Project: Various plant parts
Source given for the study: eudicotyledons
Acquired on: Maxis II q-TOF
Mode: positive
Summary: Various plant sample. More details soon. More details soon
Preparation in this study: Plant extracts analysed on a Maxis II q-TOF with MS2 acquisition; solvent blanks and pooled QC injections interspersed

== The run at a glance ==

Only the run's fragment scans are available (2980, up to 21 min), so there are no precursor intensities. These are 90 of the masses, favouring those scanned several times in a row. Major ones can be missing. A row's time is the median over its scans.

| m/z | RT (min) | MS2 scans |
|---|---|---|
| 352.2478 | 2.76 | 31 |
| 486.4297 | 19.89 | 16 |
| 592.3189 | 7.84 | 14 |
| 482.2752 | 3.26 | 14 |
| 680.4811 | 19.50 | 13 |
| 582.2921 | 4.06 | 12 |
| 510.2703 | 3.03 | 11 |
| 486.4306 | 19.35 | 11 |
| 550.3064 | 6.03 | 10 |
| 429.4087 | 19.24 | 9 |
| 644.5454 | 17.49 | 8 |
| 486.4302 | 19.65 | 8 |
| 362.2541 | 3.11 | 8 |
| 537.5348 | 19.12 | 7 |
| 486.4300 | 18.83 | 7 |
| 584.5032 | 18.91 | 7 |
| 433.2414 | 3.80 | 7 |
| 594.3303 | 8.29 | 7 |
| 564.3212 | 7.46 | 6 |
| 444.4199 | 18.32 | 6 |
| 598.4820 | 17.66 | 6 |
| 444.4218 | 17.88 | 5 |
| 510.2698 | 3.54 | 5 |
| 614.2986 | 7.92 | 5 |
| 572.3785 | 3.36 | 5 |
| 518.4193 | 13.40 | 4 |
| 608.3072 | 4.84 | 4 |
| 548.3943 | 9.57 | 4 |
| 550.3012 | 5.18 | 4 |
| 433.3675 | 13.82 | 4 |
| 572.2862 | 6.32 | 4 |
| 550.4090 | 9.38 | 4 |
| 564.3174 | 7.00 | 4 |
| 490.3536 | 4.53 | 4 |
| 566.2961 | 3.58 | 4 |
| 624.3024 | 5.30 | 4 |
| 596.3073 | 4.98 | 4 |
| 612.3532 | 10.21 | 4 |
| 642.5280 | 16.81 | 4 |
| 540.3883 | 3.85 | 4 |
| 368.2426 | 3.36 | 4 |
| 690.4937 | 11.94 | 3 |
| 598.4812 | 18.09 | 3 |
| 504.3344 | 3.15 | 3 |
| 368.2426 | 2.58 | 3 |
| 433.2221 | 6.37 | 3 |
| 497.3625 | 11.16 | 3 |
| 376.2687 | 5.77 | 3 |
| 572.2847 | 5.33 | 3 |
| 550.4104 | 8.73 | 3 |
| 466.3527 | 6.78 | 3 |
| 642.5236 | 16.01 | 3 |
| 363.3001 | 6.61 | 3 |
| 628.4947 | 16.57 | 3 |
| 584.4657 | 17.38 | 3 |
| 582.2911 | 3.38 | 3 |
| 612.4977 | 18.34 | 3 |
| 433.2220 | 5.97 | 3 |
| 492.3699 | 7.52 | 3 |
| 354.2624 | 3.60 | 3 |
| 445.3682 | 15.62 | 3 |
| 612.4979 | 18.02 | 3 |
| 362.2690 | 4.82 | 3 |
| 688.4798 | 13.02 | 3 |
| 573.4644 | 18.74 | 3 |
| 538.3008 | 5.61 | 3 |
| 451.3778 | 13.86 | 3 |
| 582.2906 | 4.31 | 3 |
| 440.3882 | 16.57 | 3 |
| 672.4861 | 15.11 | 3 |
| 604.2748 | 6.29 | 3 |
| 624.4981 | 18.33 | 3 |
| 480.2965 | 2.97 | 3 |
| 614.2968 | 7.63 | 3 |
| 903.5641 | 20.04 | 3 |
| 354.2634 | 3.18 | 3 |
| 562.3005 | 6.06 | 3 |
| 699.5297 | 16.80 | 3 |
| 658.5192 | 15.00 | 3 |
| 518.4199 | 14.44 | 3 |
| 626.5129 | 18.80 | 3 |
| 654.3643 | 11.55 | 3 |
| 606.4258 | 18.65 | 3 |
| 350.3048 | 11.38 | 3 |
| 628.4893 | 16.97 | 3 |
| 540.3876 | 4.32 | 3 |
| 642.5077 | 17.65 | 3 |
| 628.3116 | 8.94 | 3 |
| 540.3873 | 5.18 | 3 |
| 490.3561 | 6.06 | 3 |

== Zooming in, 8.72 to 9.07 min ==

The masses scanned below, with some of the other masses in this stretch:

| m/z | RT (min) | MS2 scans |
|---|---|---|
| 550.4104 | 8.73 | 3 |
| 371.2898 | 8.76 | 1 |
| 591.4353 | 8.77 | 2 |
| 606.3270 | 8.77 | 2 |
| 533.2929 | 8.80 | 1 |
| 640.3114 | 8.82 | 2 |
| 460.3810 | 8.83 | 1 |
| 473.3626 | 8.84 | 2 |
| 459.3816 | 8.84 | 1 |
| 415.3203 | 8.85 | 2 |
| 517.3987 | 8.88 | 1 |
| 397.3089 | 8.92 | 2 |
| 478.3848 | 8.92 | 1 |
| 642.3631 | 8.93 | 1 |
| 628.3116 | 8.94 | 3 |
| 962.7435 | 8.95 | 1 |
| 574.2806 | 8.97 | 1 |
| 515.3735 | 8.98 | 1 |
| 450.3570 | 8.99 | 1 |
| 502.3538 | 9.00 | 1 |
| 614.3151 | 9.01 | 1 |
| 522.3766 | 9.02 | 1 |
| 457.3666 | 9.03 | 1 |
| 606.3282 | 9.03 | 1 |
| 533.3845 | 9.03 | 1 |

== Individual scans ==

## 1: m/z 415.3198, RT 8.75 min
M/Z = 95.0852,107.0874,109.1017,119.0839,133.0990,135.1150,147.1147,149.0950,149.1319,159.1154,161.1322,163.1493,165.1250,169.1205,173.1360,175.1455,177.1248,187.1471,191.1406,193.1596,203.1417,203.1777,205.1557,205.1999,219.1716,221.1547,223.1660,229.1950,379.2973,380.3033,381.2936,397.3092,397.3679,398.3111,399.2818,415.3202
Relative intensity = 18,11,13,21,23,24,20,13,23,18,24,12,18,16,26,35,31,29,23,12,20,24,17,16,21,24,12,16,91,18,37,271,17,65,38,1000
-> C27H43O3+; most likely C27H42O3 as [M+H]+. No structure assigned.
Peak assignments: 415.3202: precursor; 397.3092: C27H41O2+ (loss of H2O); 379.2973: C27H39O+ (loss of 2 H2O); 229.1950: C17H25+ (loss of C10H18O3); 221.1547: C14H21O2+ (loss of C13H22O); 219.1716: C15H23O+ (loss of C12H20O2); 203.1417: C14H19O+; 193.1596: C13H21O+; 191.1406: C13H19O+; 187.1471: C14H19+; 169.1205: C10H17O2+; 159.1154: C12H15+; 149.0950: C10H13O+; 147.1147: C11H15+; 119.0839: C9H11+; 109.1017: C8H13+; 95.0852: C7H11+

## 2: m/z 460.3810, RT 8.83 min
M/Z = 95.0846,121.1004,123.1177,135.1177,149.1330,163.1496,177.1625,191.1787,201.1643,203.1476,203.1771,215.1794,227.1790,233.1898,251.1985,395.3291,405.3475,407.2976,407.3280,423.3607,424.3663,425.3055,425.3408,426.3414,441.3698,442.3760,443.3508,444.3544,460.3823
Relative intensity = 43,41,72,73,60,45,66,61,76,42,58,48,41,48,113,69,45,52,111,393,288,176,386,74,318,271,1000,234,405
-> The ion is C29H50NO3+. A better scan would help confirm this.

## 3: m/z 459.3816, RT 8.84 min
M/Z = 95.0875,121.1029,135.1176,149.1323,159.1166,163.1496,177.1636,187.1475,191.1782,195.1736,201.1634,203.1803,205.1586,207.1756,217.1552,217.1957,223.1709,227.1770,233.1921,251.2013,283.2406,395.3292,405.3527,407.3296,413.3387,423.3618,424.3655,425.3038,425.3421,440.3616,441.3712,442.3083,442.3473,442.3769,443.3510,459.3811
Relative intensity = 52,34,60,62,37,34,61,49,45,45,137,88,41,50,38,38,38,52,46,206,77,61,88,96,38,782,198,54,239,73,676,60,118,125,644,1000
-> C30H51O3+; most likely C30H50O3 as [M+H]+. No structure assigned.
Peak assignments: 459.3811: precursor; 443.3510: C29H47O3+ (loss of CH4); 441.3712: C30H49O2+ (loss of H2O); 425.3421: C29H45O2+; 423.3618: C30H47O+ (loss of 2 H2O); 413.3387: C28H45O2+ (loss of C2H6O); 407.3296: C29H43O+; 405.3527: C30H45+ (loss of 3 H2O); 395.3292: C28H43O+; 283.2406: C21H31+ (loss of C9H20O3); 251.2013: C16H27O2+; 233.1921: C16H25O+; 227.1770: C17H23+; 223.1709: C14H23O2+; 217.1957: C16H25+; 207.1756: C14H23O+; 205.1586: C14H21O+; 201.1634: C15H21+; 195.1736: C13H23O+; 187.1475: C14H19+; 177.1636: C13H21+; 159.1166: C12H15+

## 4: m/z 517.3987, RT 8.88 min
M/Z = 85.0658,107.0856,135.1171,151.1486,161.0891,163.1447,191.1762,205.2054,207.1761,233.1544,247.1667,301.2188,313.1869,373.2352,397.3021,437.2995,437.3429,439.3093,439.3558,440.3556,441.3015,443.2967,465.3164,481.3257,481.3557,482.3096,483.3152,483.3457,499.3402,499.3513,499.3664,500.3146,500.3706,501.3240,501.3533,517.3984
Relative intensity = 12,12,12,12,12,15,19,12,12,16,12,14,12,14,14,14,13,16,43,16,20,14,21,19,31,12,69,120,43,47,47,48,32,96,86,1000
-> Mass differences fit NH3 to 500.3706. By mass alone: 151.1486 C11H19+.

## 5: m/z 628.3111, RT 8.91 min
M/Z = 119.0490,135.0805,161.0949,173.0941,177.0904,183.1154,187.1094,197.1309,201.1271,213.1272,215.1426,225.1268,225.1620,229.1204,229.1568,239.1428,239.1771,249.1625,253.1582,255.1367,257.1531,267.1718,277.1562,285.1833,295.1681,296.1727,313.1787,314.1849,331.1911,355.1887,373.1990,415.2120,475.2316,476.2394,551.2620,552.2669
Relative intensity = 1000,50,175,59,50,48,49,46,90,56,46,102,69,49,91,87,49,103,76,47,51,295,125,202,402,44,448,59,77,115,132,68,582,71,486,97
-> [M+NH4]+ of C34H42O10; a weak lead is CC(=O)OC1C(C)=CC23OC2(CC(C)C3OC(=O)Cc2ccccc2)C(=O)C(C)C(OC(C)=O)C2C(C1OC(C)=O)C2(C)C or something close to it. Class: Prenol lipids.
Peak assignments: 551.2620: C32H39O8+ (loss of C2H7NO2); 476.2394: C29H34NO5+ (loss of C5H12O5); 475.2316: C26H35O8+ (loss of C8H11NO2); 415.2120: C24H31O6+; 373.1990: C22H29O5+; 355.1887: C22H27O4+; 331.1911: C20H27O4+; 313.1787: C20H25O3+; 295.1681: C20H23O2+; 285.1833: C19H25O2+; 277.1562: C20H21O+; 267.1718: C19H23O+; 257.1531: C17H21O2+; 255.1367: C17H19O2+; 253.1582: C18H21O+; 249.1625: C19H21+; 239.1771: C18H23+; 239.1428: C17H19O+; 229.1568: C16H21O+; 229.1204: C15H17O2+; 225.1620: C17H21+; 225.1268: C16H17O+; 215.1426: C15H19O+; 213.1272: C15H17O+; 201.1271: C14H17O+; 197.1309: C15H17+; 187.1094: C13H15O+; 183.1154: C14H15+; 177.0904: C11H13O2+; 173.0941: C12H13O+; 161.0949: C11H13O+; 135.0805: C9H11O+; 119.0490: C8H7O+

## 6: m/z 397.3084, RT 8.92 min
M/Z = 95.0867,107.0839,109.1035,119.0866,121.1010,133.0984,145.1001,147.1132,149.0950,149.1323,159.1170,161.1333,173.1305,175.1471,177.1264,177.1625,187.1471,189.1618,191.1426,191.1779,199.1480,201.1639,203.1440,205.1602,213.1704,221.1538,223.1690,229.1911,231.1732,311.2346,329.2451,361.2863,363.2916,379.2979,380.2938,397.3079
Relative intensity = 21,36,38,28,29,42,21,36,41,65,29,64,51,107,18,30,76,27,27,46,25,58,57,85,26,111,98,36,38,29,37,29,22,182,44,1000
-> The ion is C27H41O2+.
Peak assignments: 397.3079: precursor; 379.2979: C27H39O+ (loss of H2O); 361.2863: C27H37+ (loss of 2 H2O); 329.2451: C22H33O2+ (loss of C5H8); 311.2346: C22H31O+ (loss of C5H10O); 231.1732: C16H23O+ (loss of C11H18O); 223.1690: C14H23O2+ (loss of C13H18); 221.1538: C14H21O2+ (loss of C13H20); 205.1602: C14H21O+ (loss of C13H20O); 203.1440: C14H19O+ (loss of C13H22O); 201.1639: C15H21+ (loss of C12H20O2); 199.1480: C15H19+ (loss of C12H22O2); 191.1426: C13H19O+; 187.1471: C14H19+; 177.1625: C13H21+; 177.1264: C12H17O+; 175.1471: C13H19+; 173.1305: C13H17+; 159.1170: C12H15+; 149.0950: C10H13O+; 145.1001: C11H13+; 119.0866: C9H11+; 107.0839: C8H11+; 95.0867: C7H11+

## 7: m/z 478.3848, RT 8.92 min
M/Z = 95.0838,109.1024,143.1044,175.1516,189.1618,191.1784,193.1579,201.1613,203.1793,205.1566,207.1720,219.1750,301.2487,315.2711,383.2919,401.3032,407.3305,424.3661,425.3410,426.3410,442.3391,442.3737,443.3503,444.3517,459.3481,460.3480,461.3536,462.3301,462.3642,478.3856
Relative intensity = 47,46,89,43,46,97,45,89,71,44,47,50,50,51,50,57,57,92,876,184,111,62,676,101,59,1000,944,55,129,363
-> C29H52NO4+; most likely C29H48O4 as [M+NH4]+. No structure assigned.

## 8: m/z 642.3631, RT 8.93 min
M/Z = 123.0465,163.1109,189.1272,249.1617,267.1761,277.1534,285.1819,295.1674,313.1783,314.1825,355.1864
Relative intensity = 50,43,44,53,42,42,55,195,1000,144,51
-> Best ion formula, uncertain: C36H52NO9+. This ion alone may not settle the call.
Peak assignments: 355.1864: C22H27O4+; 313.1783: C20H25O3+; 295.1674: C20H23O2+; 285.1819: C19H25O2+; 267.1761: C19H23O+; 249.1617: C19H21+; 189.1272: C13H17O+; 163.1109: C11H15O+

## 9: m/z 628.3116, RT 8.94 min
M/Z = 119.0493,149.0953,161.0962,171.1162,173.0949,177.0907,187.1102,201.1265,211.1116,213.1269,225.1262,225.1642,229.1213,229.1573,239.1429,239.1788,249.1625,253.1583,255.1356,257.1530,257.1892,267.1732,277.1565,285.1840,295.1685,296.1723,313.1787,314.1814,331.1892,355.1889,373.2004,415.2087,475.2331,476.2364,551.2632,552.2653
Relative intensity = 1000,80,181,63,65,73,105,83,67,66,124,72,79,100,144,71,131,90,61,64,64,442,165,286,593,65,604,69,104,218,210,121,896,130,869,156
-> [M+NH4]+ of C34H42O10; a weak lead is CC(=O)OC1C(C)=CC23OC2(CC(C)C3OC(=O)Cc2ccccc2)C(=O)C(C)C(OC(C)=O)C2C(C1OC(C)=O)C2(C)C or something close to it. Class: Prenol lipids.
Peak assignments: 551.2632: C32H39O8+ (loss of C2H7NO2); 475.2331: C26H35O8+ (loss of C8H11NO2); 415.2087: C24H31O6+; 373.2004: C22H29O5+; 355.1889: C22H27O4+; 331.1892: C20H27O4+; 313.1787: C20H25O3+; 295.1685: C20H23O2+; 285.1840: C19H25O2+; 277.1565: C20H21O+; 267.1732: C19H23O+; 257.1892: C18H25O+; 257.1530: C17H21O2+; 255.1356: C17H19O2+; 253.1583: C18H21O+; 249.1625: C19H21+; 239.1788: C18H23+; 239.1429: C17H19O+; 229.1573: C16H21O+; 229.1213: C15H17O2+; 225.1642: C17H21+; 225.1262: C16H17O+; 213.1269: C15H17O+; 211.1116: C15H15O+; 201.1265: C14H17O+; 187.1102: C13H15O+; 177.0907: C11H13O2+; 173.0949: C12H13O+; 171.1162: C13H15+; 161.0962: C11H13O+; 149.0953: C10H13O+; 119.0493: C8H7O+

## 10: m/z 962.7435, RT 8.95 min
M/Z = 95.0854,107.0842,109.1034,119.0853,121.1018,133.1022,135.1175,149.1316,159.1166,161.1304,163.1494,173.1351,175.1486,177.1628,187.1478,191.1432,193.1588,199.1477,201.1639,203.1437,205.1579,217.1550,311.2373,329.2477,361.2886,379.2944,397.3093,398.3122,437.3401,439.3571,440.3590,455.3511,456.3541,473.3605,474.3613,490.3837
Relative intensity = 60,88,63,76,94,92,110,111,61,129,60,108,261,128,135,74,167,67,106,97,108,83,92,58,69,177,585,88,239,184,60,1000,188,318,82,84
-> No confident match or formula.

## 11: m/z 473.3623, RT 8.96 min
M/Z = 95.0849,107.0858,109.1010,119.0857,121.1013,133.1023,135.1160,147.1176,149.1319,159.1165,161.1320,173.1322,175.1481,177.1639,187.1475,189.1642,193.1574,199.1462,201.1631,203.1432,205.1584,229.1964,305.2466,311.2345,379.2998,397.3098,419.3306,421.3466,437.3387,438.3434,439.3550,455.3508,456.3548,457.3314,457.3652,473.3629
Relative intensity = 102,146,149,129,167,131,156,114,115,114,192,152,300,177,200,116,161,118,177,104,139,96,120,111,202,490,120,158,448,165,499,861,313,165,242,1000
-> The ion is C30H49O4+. Class: Prenol lipids.
Peak assignments: 473.3629: precursor; 457.3314: C29H45O4+ (loss of CH4); 455.3508: C30H47O3+ (loss of H2O); 437.3387: C30H45O2+ (loss of 2 H2O); 419.3306: C30H43O+ (loss of 3 H2O); 397.3098: C27H41O2+ (loss of C3H8O2); 379.2998: C27H39O+; 311.2345: C22H31O+ (loss of C8H18O3); 305.2466: C20H33O2+ (loss of C10H16O2); 229.1964: C17H25+; 205.1584: C14H21O+; 203.1432: C14H19O+; 201.1631: C15H21+; 199.1462: C15H19+; 193.1574: C13H21O+; 187.1475: C14H19+; 177.1639: C13H21+; 175.1481: C13H19+; 173.1322: C13H17+; 159.1165: C12H15+; 147.1176: C11H15+; 133.1023: C10H13+; 119.0857: C9H11+; 109.1010: C8H13+; 107.0858: C8H11+; 95.0849: C7H11+

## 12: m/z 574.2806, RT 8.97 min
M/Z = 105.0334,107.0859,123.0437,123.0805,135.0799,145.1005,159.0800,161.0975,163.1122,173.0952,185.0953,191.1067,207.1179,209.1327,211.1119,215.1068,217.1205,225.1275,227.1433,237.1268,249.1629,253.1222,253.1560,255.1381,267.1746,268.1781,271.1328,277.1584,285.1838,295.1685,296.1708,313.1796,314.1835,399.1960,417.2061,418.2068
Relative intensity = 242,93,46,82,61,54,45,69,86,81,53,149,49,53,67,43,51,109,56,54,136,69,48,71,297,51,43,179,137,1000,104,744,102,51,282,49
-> [M+NH4]+ of C34H36O7; a weak lead is Ingenol 3,20-dibenzoate, CC1=CC23C(=O)C(C=C(COC(=O)c4ccccc4)C(O)C2(O)C1OC(=O)c1ccccc1)C1C(CC3C)C1(C)C or something close to it. Class: Prenol lipids.
Peak assignments: 417.2061: C27H29O4+ (loss of C7H11NO3); 399.1960: C27H27O3+ (loss of C7H13NO4); 313.1796: C20H25O3+; 295.1685: C20H23O2+; 285.1838: C19H25O2+; 277.1584: C20H21O+; 271.1328: C17H19O3+; 267.1746: C19H23O+; 255.1381: C17H19O2+; 253.1560: C18H21O+; 253.1222: C17H17O2+; 249.1629: C19H21+; 237.1268: C17H17O+; 227.1433: C16H19O+; 225.1275: C16H17O+; 217.1205: C14H17O2+; 215.1068: C14H15O2+; 211.1119: C15H15O+; 209.1327: C16H17+; 207.1179: C16H15+; 191.1067: C12H15O2+; 185.0953: C13H13O+; 173.0952: C12H13O+; 163.1122: C11H15O+; 161.0975: C11H13O+; 159.0800: C11H11O+; 145.1005: C11H13+; 135.0799: C9H11O+; 123.0805: C8H11O+; 123.0437: C7H7O2+; 107.0859: C8H11+; 105.0334: C7H5O+
Ranked candidates for C34H36O7 [M+NH4]+: Ingenol 3,20-dibenzoate, CC1=CC23C(=O)C(C=C(COC(=O)c4ccccc4)C(O)C2(O)C1OC(=O)c1ccccc1)C1C(CC3C)C1(C)C (0.11); not listed (0.89)

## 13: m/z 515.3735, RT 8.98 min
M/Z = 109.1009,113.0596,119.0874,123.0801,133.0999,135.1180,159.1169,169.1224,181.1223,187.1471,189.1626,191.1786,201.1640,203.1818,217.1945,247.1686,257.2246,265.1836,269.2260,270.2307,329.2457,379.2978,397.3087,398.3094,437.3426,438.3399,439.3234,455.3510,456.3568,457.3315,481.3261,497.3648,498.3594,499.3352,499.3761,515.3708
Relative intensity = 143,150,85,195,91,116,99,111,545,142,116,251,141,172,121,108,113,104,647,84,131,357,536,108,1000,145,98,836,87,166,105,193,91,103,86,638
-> The ion is C32H51O5+. Class: Prenol lipids.
Peak assignments: 515.3708: precursor; 499.3352: C31H47O5+ (loss of CH4); 497.3648: C32H49O4+ (loss of H2O); 481.3261: C31H45O4+; 457.3315: C29H45O4+ (loss of C3H6O); 455.3510: C30H47O3+ (loss of C2H4O2); 439.3234: C29H43O3+ (loss of C3H8O2); 437.3426: C30H45O2+ (loss of C2H6O3); 397.3087: C27H41O2+ (loss of C5H10O3); 379.2978: C27H39O+ (loss of C5H12O4); 329.2457: C22H33O2+ (loss of C10H18O3); 269.2260: C20H29+; 257.2246: C19H29+; 247.1686: C16H23O2+; 217.1945: C16H25+; 201.1640: C15H21+; 187.1471: C14H19+; 181.1223: C11H17O2+; 169.1224: C10H17O2+; 159.1169: C12H15+; 133.0999: C10H13+; 123.0801: C8H11O+; 113.0596: C6H9O2+; 109.1009: C8H13+

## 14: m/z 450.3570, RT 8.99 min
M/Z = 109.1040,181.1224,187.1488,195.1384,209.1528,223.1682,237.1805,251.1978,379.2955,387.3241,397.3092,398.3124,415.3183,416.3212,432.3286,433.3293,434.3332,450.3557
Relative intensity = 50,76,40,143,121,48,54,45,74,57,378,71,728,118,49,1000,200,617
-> The ion is C27H48NO4+.
Peak assignments: 450.3557: precursor; 433.3293: C27H45O4+ (loss of NH3); 415.3183: C27H43O3+ (loss of H2O + NH3); 397.3092: C27H41O2+ (loss of 2 H2O + NH3); 387.3241: C26H43O2+ (loss of CH5NO2); 379.2955: C27H39O+; 251.1978: C16H27O2+ (loss of C11H21NO2); 223.1682: C14H23O2+; 209.1528: C13H21O2+; 195.1384: C12H19O2+; 187.1488: C14H19+; 181.1224: C11H17O2+

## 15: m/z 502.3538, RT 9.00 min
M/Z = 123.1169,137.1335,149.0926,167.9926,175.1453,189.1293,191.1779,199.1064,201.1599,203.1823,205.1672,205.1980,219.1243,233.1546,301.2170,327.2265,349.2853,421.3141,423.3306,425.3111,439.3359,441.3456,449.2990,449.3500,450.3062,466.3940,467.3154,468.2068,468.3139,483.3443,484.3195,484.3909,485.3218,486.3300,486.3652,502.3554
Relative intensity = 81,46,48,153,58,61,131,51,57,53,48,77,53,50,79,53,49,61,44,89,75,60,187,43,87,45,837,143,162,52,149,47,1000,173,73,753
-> Best ion formula, uncertain: C30H48NO5+.
Peak assignments: 502.3554: precursor; 485.3218: C30H45O5+ (loss of NH3); 468.3139: C29H42NO4+; 467.3154: C30H43O4+ (loss of H2O + NH3); 449.2990: C30H41O3+ (loss of 2 H2O + NH3); 421.3141: C29H41O2+; 349.2853: C26H37+ (loss of C4H11NO5); 301.2170: C20H29O2+; 233.1546: C15H21O2+; 137.1335: C10H17+

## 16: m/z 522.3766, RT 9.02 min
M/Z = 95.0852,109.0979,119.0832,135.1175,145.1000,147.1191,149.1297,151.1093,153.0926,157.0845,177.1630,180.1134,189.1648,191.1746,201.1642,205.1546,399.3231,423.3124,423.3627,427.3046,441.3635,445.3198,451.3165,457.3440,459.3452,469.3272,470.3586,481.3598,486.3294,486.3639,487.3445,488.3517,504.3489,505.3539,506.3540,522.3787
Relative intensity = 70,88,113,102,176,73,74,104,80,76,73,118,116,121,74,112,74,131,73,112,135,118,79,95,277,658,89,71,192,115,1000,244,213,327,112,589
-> Best ion formula, uncertain: C30H52NO6+.
Peak assignments: 522.3787: precursor; 505.3539: C30H49O6+ (loss of NH3); 487.3445: C30H47O5+ (loss of H2O + NH3); 469.3272: C30H45O4+ (loss of 2 H2O + NH3); 459.3452: C29H47O4+ (loss of CH5NO2); 451.3165: C30H43O3+; 427.3046: C24H43O6+ (loss of C6H9N); 399.3231: C27H43O2+ (loss of C3H9NO4); 201.1642: C15H21+; 177.1630: C13H21+; 157.0845: C8H13O3+; 153.0926: C9H13O2+; 145.1000: C11H13+; 95.0852: C7H11+

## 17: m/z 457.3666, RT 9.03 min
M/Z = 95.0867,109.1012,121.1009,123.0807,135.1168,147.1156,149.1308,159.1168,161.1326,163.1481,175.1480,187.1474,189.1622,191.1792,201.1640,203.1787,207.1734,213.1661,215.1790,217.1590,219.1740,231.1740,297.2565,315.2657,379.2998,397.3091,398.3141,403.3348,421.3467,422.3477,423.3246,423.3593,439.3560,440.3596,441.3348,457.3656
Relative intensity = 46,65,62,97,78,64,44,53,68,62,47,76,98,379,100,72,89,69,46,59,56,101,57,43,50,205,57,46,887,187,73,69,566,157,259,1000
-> The ion is C30H49O3+.
Peak assignments: 457.3656: precursor; 441.3348: C29H45O3+ (loss of CH4); 439.3560: C30H47O2+ (loss of H2O); 423.3246: C29H43O2+; 421.3467: C30H45O+ (loss of 2 H2O); 403.3348: C30H43+ (loss of 3 H2O); 397.3091: C27H41O2+ (loss of C3H8O); 379.2998: C27H39O+; 315.2657: C22H35O+ (loss of C8H14O2); 297.2565: C22H33+ (loss of C8H16O3); 231.1740: C16H23O+; 219.1740: C15H23O+; 217.1590: C15H21O+; 215.1790: C16H23+; 207.1734: C14H23O+; 201.1640: C15H21+; 187.1474: C14H19+; 175.1480: C13H19+; 159.1168: C12H15+; 147.1156: C11H15+; 123.0807: C8H11O+; 109.1012: C8H13+; 95.0867: C7H11+

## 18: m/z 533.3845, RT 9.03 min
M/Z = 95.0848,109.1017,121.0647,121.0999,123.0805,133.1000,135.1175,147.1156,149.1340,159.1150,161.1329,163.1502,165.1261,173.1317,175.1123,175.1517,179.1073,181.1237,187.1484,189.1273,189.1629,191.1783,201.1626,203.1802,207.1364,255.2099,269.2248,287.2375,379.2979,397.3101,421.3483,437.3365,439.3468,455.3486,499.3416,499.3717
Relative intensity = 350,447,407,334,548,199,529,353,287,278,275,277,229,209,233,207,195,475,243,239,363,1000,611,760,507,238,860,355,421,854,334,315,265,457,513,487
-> The ion is C32H53O6+.
Peak assignments: 499.3416: C31H47O5+; 455.3486: C30H47O3+ (loss of C2H6O3); 437.3365: C30H45O2+; 397.3101: C27H41O2+ (loss of C5H12O4); 287.2375: C20H31O+; 269.2248: C20H29+; 255.2099: C19H27+; 207.1364: C13H19O2+; 201.1626: C15H21+; 189.1273: C13H17O+; 187.1484: C14H19+; 181.1237: C11H17O2+; 179.1073: C11H15O2+; 175.1123: C12H15O+; 173.1317: C13H17+; 165.1261: C11H17O+; 159.1150: C12H15+; 147.1156: C11H15+; 133.1000: C10H13+; 123.0805: C8H11O+; 121.0647: C8H9O+; 109.1017: C8H13+; 95.0848: C7H11+

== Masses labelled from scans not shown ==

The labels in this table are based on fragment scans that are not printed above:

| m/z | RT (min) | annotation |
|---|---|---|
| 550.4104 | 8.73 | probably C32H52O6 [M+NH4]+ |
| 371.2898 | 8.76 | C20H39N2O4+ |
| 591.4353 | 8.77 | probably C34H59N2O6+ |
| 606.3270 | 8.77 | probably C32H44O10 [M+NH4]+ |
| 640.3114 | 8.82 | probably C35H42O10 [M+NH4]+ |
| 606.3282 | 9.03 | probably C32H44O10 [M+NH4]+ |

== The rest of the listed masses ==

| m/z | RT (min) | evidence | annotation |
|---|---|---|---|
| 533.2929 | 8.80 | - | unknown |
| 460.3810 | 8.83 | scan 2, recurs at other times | probably C29H50NO3+ (perhaps background, or a peak's tail) |
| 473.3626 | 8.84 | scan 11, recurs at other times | C30H49O4+ (perhaps background, or a peak's tail) |
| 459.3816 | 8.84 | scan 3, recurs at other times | probably C30H50O3 [M+H]+ (perhaps background, or a peak's tail) |
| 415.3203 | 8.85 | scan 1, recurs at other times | probably C27H42O3 [M+H]+ (perhaps background, or a peak's tail) |
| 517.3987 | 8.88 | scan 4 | unknown |
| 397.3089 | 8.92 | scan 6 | C27H41O2+ |
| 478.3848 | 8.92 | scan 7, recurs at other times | probably C29H48O4 [M+NH4]+ (perhaps background, or a peak's tail) |
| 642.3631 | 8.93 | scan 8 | tentatively C36H52NO9+ |
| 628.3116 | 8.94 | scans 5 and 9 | tentatively CC(=O)OC1C(C)=CC23OC2(CC(C)C3OC(=O)Cc2ccccc2)C(=O)C(C)C(OC(C)=O)C2C(C1OC(C)=O)C2(C)C or an isomer, C34H42O10 [M+NH4]+ |
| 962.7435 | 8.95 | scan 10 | unknown |
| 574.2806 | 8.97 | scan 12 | tentatively Ingenol 3,20-dibenzoate or an isomer, C34H36O7 [M+NH4]+ |
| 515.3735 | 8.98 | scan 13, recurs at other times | C32H51O5+ (perhaps background, or a peak's tail) |
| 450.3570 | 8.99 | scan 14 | C27H48NO4+ |
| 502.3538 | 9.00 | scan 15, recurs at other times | tentatively C30H48NO5+ (perhaps background, or a peak's tail) |
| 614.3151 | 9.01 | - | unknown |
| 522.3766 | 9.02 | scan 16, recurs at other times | tentatively C30H52NO6+ (perhaps background, or a peak's tail) |
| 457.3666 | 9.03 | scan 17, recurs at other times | C30H49O3+ (perhaps background, or a peak's tail) |
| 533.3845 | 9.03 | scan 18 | C32H53O6+ |